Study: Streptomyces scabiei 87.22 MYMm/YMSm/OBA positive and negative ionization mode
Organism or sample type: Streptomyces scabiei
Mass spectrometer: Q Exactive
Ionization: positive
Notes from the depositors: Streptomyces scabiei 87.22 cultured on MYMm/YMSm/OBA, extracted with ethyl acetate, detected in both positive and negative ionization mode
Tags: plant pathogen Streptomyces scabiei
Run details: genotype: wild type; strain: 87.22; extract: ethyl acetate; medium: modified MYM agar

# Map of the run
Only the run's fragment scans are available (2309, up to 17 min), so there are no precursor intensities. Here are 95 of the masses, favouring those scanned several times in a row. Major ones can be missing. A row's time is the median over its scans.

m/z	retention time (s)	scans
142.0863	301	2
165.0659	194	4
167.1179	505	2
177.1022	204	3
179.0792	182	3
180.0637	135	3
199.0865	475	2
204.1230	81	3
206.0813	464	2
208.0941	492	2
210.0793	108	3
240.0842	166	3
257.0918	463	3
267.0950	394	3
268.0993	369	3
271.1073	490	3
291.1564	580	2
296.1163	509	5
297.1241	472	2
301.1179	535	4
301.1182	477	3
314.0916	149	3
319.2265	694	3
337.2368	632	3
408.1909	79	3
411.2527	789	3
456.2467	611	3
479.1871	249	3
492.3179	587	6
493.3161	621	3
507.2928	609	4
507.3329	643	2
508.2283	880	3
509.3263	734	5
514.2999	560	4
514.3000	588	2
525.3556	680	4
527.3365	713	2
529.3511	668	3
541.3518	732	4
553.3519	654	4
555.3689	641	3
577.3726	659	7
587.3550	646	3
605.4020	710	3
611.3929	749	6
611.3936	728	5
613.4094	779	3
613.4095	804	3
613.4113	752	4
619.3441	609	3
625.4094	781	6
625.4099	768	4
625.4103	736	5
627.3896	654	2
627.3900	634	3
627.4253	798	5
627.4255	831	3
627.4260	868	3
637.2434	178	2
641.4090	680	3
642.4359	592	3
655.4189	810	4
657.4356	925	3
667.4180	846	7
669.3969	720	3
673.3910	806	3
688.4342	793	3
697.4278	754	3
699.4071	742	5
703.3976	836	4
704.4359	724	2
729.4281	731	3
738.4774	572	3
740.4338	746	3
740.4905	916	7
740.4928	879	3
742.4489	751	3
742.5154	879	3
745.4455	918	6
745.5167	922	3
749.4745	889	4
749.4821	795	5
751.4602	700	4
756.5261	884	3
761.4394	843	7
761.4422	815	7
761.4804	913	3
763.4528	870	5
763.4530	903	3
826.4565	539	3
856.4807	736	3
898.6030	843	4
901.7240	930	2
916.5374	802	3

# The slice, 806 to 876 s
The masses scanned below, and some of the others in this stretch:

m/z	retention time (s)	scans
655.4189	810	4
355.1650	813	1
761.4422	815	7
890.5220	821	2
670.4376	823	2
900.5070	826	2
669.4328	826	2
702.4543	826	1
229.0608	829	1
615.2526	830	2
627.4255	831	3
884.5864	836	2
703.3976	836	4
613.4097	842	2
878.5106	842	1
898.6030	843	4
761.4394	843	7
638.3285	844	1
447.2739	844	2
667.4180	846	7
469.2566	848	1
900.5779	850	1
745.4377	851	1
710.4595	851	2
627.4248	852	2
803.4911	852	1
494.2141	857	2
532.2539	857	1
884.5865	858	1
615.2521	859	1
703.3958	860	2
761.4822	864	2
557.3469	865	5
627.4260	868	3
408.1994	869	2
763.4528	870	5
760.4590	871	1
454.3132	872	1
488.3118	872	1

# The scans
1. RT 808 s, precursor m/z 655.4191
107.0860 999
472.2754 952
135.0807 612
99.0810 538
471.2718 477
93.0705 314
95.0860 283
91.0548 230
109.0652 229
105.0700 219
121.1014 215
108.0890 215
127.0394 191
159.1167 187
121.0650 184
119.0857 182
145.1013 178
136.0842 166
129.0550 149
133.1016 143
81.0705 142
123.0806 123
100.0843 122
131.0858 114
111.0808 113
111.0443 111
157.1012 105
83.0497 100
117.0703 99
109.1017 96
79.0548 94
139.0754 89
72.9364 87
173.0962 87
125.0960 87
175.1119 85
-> Best ion formula, uncertain: C37H60NaO8+. This scan alone may not settle the call.
Annotated peaks: 471.2718 = C26H40NaO6+ loss of C11H20O2; 175.1119 = C12H15O+; 173.0962 = C12H13O+; 159.1167 = C12H15+; 157.1012 = C12H13+; 145.1013 = C11H13+; 139.0754 = C8H11O2+; 135.0807 = C9H11O+; 133.1016 = C10H13+; 131.0858 = C10H11+; 129.0550 = C6H9O3+; 127.0394 = C6H7O3+; 125.0960 = C8H13O+; 123.0806 = C8H11O+; 121.1014 = C9H13+; 121.0650 = C8H9O+; 119.0857 = C9H11+; 117.0703 = C9H9+; 111.0808 = C7H11O+; 111.0443 = C6H7O2+; 109.1017 = C8H13+; 109.0652 = C7H9O+; 107.0860 = C8H11+; 105.0700 = C8H9+; 99.0810 = C6H11O+; 95.0860 = C7H11+; 93.0705 = C7H9+; 91.0548 = C7H7+; 83.0497 = C5H7O+; 81.0705 = C6H9+; 79.0548 = C6H7+

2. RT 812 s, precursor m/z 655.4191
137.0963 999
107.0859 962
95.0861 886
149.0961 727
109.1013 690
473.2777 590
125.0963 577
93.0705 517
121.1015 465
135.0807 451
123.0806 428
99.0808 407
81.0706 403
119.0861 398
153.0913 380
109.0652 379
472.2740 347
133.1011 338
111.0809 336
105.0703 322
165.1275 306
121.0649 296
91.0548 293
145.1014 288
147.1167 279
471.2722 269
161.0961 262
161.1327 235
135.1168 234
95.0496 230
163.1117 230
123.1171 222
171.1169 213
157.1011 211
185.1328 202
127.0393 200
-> C37H60NaO8+; most likely C37H60O8 as [M+Na]+. No structure assigned. This scan alone may not settle the call.
Annotated peaks: 471.2722 = C26H40NaO6+ loss of C11H20O2; 185.1328 = C14H17+; 171.1169 = C13H15+; 165.1275 = C11H17O+; 163.1117 = C11H15O+; 161.1327 = C12H17+; 161.0961 = C11H13O+; 157.1011 = C12H13+; 153.0913 = C9H13O2+; 149.0961 = C10H13O+; 147.1167 = C11H15+; 145.1014 = C11H13+; 137.0963 = C9H13O+; 135.1168 = C10H15+; 135.0807 = C9H11O+; 133.1011 = C10H13+; 127.0393 = C6H7O3+; 125.0963 = C8H13O+; 123.1171 = C9H15+; 123.0806 = C8H11O+; 121.1015 = C9H13+; 121.0649 = C8H9O+; 119.0861 = C9H11+; 111.0809 = C7H11O+; 109.1013 = C8H13+; 109.0652 = C7H9O+; 107.0859 = C8H11+; 105.0703 = C8H9+; 99.0808 = C6H11O+; 95.0861 = C7H11+; 95.0496 = C6H7O+; 93.0705 = C7H9+; 91.0548 = C7H7+; 81.0706 = C6H9+

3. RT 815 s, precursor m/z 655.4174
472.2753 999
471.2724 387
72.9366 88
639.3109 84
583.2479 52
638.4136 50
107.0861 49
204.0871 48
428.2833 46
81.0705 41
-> C37H60NaO8+; most likely C37H60O8 as [M+Na]+. No structure assigned.

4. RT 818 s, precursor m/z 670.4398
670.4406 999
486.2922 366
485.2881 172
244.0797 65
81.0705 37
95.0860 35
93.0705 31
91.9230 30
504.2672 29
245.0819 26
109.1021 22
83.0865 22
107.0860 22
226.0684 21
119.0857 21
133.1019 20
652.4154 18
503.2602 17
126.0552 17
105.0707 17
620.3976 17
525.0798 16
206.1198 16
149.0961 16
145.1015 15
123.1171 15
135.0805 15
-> Small ions: 119.0857 C9H11+, 107.0860 C8H11+, 95.0860 C7H11+, 81.0705 C6H9+.

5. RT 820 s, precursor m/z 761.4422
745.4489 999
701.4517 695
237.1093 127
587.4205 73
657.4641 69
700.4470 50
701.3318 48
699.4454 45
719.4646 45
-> Best ion formula, uncertain: C40H66NaO12+. This ion alone may not settle the call.

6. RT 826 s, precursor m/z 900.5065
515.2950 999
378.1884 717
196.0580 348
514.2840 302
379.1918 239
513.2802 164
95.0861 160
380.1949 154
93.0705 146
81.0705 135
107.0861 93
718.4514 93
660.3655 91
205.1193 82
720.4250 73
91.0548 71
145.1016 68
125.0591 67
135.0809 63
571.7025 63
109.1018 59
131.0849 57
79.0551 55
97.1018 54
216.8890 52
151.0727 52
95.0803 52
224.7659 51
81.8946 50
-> Small ions: 145.1016 C11H13+, 135.0809 C9H11O+, 109.1018 C8H13+, 107.0861 C8H11+, 97.1018 C7H13+, 95.0861 C7H11+, 91.0548 C7H7+.

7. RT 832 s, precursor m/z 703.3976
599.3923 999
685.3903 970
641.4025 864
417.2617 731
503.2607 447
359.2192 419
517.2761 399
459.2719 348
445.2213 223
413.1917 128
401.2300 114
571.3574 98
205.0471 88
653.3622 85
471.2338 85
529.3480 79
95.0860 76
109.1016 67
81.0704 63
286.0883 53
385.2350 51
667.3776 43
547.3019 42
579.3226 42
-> Small ions: 109.1016 C8H13+, 95.0860 C7H11+, 81.0704 C6H9+.

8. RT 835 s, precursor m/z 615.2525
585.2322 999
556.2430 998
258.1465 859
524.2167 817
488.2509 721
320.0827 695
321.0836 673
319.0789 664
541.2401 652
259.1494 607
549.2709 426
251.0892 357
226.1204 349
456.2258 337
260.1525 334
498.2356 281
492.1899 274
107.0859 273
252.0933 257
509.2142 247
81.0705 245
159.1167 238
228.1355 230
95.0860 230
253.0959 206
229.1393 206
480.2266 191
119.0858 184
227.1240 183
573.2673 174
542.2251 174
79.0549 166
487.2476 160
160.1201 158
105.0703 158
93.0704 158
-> Small ions: 159.1167 C12H15+, 119.0858 C9H11+, 107.0859 C8H11+, 105.0703 C8H9+, 95.0860 C7H11+, 93.0704 C7H9+.

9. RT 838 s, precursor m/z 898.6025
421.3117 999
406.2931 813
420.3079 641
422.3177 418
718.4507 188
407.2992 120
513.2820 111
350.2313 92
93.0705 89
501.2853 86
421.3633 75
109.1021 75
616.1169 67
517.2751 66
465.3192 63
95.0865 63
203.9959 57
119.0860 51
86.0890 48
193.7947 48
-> Small ions: 119.0860 C9H11+, 93.0705 C7H9+.

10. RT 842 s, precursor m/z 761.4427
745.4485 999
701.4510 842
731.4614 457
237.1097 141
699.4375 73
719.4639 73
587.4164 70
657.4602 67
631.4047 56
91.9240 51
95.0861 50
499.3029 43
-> Best ion formula, uncertain: C40H66NaO12+. This ion alone may not settle the call.

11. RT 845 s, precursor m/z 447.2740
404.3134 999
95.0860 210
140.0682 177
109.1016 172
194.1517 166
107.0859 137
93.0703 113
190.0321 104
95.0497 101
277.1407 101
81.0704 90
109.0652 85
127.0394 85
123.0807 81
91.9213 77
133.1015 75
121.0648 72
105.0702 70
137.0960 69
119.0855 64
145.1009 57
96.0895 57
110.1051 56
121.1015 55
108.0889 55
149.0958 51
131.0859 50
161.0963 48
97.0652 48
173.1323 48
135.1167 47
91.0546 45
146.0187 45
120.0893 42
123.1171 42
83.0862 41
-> Best ion formula, uncertain: C26H39O6+. This scan alone may not settle the call. Much of the strong signal is not assigned to this ion.

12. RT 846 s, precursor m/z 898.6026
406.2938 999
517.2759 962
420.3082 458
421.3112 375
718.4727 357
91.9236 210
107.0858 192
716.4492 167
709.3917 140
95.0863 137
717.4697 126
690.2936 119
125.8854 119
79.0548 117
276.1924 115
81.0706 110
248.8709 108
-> Small ions: 107.0858 C8H11+, 79.0548 C6H7+.

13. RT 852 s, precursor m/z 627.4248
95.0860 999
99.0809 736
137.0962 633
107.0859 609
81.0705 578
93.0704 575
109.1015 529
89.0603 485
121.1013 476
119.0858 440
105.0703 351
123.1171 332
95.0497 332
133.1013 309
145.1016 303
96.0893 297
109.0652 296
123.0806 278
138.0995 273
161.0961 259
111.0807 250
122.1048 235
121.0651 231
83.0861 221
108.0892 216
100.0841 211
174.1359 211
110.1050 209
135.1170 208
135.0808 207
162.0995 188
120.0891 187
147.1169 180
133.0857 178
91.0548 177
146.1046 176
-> Small ions: 161.0961 C11H13O+, 147.1169 C11H15+, 145.1016 C11H13+, 137.0962 C9H13O+, 135.1170 C10H15+, 135.0808 C9H11O+, 133.1013 C10H13+, 133.0857 C6H13O3+, 123.1171 C9H15+, 123.0806 C8H11O+, 121.1013 C9H13+, 121.0651 C8H9O+, 119.0858 C9H11+, 111.0807 C7H11O+, 109.1015 C8H13+, 109.0652 C7H9O+, 107.0859 C8H11+, 105.0703 C8H9+, 99.0809 C6H11O+, 95.0860 C7H11+, 95.0497 C6H7O+, 93.0704 C7H9+, 91.0548 C7H7+, 89.0603 C4H9O2+, 83.0861 C6H11+. Often a marker: 133.0857 (polyethylene glycol unit), 91.0548 (benzyl or tropylium), 89.0603 (polyethylene glycol unit); isomers are possible. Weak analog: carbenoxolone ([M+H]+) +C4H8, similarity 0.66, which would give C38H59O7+.

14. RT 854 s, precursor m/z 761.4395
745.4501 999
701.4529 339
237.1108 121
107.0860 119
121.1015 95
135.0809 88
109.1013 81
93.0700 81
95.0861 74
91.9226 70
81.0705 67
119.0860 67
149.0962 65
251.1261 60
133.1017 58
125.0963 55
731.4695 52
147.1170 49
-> Small ions: 149.0962 C10H13O+, 135.0809 C9H11O+, 133.1017 C10H13+, 125.0963 C8H13O+, 121.1015 C9H13+, 119.0860 C9H11+, 109.1013 C8H13+, 107.0860 C8H11+, 95.0861 C7H11+, 93.0700 C7H9+.

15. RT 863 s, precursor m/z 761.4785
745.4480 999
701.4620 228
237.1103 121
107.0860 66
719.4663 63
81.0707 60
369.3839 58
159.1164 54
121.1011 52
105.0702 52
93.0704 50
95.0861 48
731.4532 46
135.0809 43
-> Small ions: 121.1011 C9H13+, 107.0860 C8H11+, 105.0702 C8H9+.

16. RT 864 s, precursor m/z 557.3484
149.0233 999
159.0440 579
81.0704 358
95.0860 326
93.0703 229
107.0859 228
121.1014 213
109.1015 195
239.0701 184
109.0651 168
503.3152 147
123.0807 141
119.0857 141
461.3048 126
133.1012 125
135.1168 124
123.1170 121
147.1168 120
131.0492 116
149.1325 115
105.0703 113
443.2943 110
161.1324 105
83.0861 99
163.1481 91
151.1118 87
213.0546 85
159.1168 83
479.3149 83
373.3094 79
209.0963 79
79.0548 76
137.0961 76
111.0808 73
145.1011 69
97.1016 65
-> Small ions: 163.1481 C12H19+, 161.1324 C12H17+, 159.1168 C12H15+, 151.1118 C10H15O+, 149.1325 C11H17+, 147.1168 C11H15+, 145.1011 C11H13+, 137.0961 C9H13O+, 135.1168 C10H15+, 133.1012 C10H13+, 123.1170 C9H15+, 123.0807 C8H11O+, 121.1014 C9H13+, 119.0857 C9H11+, 111.0808 C7H11O+, 109.1015 C8H13+, 109.0651 C7H9O+, 107.0859 C8H11+, 105.0703 C8H9+, 97.1016 C7H13+, 95.0860 C7H11+, 93.0703 C7H9+, 83.0861 C6H11+, 81.0704 C6H9+, 79.0548 C6H7+. Tentative formulas, best first: C33H49O7+, score 0.27. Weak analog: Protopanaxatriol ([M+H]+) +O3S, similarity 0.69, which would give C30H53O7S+.

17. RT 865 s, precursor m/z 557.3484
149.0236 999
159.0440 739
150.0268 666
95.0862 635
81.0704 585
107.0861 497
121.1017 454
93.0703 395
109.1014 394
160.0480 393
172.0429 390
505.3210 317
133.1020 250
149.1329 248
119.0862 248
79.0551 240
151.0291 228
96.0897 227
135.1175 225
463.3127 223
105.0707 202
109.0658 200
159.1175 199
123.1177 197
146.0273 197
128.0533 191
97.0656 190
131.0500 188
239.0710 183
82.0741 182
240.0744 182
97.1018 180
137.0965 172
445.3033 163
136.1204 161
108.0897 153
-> Small ions: 149.1329 C11H17+, 137.0965 C9H13O+, 121.1017 C9H13+, 109.1014 C8H13+, 107.0861 C8H11+, 93.0703 C7H9+, 81.0704 C6H9+.

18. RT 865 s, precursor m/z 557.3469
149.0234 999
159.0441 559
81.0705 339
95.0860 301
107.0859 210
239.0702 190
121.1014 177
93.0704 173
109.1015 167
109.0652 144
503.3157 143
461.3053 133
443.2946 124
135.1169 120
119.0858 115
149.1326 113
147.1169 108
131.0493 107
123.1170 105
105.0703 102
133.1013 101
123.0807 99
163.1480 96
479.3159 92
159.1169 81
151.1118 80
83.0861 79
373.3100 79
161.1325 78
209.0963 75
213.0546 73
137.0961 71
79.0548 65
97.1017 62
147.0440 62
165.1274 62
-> Best ion formula, uncertain: C31H50NaO7+. This ion alone may not settle the call.
Annotated peaks: 479.3159 = C31H43O4+; 461.3053 = C31H41O3+; 373.3100 = C25H41O2+ loss of C6H9NaO5; 239.0702 = C15H11O3+; 213.0546 = C13H9O3+; 209.0963 = C15H13O+; 165.1274 = C11H17O+; 163.1480 = C12H19+; 161.1325 = C12H17+; 159.1169 = C12H15+; 159.0441 = C10H7O2+; 151.1118 = C10H15O+; 149.1326 = C11H17+; 149.0234 = C8H5O3+; 147.1169 = C11H15+; 147.0440 = C9H7O2+; 137.0961 = C9H13O+; 135.1169 = C10H15+; 133.1013 = C10H13+; 131.0493 = C9H7O+; 123.1170 = C9H15+; 123.0807 = C8H11O+; 121.1014 = C9H13+; 119.0858 = C9H11+; 109.1015 = C8H13+; 109.0652 = C7H9O+; 107.0859 = C8H11+; 105.0703 = C8H9+; 97.1017 = C7H13+; 95.0860 = C7H11+; 93.0704 = C7H9+; 83.0861 = C6H11+; 81.0705 = C6H9+; 79.0548 = C6H7+

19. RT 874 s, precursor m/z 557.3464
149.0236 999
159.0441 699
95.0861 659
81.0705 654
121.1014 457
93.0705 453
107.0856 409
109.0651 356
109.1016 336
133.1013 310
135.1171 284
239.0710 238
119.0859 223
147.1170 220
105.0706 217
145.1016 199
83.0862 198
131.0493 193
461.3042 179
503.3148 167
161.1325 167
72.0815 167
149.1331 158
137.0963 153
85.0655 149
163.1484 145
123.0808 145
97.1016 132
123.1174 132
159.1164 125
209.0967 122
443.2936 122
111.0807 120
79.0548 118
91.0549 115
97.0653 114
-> Best ion formula, uncertain: C31H50NaO7+. This ion alone may not settle the call.
Annotated peaks: 239.0710 = C15H11O3+; 209.0967 = C15H13O+; 163.1484 = C12H19+; 161.1325 = C12H17+; 159.1164 = C12H15+; 159.0441 = C10H7O2+; 149.1331 = C11H17+; 149.0236 = C8H5O3+; 147.1170 = C11H15+; 145.1016 = C11H13+; 137.0963 = C9H13O+; 135.1171 = C10H15+; 133.1013 = C10H13+; 131.0493 = C9H7O+; 123.1174 = C9H15+; 123.0808 = C8H11O+; 121.1014 = C9H13+; 119.0859 = C9H11+; 111.0807 = C7H11O+; 109.1016 = C8H13+; 109.0651 = C7H9O+; 107.0856 = C8H11+; 105.0706 = C8H9+; 97.1016 = C7H13+; 97.0653 = C6H9O+; 95.0861 = C7H11+; 93.0705 = C7H9+; 91.0549 = C7H7+; 85.0655 = C5H9O+; 83.0862 = C6H11+; 81.0705 = C6H9+; 79.0548 = C6H7+

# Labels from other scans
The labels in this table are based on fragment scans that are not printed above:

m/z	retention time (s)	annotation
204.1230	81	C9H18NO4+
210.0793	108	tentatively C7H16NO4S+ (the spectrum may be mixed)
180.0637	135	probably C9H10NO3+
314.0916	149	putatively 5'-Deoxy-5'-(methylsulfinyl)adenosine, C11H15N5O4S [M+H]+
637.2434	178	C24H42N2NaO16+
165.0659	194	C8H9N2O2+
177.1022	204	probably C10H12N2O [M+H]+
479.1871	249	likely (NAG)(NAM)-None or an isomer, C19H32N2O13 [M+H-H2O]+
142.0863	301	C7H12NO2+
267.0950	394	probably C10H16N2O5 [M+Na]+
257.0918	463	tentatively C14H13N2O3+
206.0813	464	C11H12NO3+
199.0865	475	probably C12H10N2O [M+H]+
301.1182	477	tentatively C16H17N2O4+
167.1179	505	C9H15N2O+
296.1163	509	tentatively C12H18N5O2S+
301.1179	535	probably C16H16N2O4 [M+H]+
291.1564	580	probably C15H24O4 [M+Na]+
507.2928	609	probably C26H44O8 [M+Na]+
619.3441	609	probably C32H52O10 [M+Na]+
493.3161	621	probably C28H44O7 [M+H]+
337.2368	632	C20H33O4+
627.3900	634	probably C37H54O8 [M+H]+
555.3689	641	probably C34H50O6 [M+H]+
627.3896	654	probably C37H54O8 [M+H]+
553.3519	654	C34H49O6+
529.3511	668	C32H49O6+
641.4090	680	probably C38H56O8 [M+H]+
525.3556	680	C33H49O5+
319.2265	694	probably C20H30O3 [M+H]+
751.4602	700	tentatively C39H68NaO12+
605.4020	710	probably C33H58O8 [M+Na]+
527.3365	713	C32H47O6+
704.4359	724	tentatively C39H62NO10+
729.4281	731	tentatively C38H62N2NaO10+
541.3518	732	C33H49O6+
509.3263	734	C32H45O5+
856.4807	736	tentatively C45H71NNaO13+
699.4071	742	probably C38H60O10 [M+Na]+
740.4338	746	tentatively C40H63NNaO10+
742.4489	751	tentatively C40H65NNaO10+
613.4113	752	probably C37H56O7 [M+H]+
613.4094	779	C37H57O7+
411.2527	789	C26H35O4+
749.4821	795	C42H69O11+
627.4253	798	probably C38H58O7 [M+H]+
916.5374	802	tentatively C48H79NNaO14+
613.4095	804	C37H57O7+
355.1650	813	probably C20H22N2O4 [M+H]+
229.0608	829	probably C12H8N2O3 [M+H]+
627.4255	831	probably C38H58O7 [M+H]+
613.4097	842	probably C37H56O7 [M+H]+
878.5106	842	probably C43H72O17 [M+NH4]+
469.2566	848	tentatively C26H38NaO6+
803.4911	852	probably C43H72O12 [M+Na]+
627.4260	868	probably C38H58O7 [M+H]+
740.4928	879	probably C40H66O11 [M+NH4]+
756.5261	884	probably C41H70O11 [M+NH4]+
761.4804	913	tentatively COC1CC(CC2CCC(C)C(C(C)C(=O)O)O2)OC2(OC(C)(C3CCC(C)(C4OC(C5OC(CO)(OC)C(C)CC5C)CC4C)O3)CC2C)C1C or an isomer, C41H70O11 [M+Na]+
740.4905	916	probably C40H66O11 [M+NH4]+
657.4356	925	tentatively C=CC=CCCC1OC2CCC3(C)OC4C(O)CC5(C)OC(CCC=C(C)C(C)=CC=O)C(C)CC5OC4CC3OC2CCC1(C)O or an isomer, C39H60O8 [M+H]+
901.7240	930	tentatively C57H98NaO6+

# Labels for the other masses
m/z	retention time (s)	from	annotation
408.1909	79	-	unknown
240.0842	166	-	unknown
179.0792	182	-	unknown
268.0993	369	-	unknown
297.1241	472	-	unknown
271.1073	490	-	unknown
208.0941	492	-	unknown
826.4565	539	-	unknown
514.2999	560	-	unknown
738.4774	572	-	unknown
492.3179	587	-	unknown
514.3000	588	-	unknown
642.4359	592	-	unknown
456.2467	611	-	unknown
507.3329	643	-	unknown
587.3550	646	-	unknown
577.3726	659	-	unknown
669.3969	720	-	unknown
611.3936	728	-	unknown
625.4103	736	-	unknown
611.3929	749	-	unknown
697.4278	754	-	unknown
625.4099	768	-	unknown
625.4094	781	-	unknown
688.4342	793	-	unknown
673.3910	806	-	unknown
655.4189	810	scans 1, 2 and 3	probably C37H60O8 [M+Na]+
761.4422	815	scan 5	tentatively C40H66NaO12+
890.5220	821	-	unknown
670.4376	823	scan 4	unknown
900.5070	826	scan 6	unknown
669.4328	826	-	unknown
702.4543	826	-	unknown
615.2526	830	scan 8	unknown
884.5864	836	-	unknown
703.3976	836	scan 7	unknown
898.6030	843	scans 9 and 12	unknown
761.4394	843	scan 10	tentatively C40H66NaO12+
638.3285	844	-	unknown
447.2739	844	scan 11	tentatively C26H39O6+ (the spectrum may be mixed)
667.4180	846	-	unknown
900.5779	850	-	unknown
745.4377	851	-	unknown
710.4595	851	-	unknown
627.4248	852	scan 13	unknown
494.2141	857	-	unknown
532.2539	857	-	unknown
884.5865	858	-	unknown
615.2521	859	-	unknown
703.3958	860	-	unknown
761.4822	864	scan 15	unknown
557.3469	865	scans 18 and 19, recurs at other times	tentatively C31H50NaO7+ (perhaps background, or a peak's tail)
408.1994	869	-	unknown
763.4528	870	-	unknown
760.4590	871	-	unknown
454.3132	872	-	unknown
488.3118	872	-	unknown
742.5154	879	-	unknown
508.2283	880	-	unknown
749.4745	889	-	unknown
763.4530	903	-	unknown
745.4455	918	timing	probably [M+Na]+ of the molecule that gives 740.4905 (C40H66O11)
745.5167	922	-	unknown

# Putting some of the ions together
- At 916 s, 2 masses probably come from one molecule, C40H66O11: 740.4905 [M+NH4]+ and 745.4455 [M+Na]+.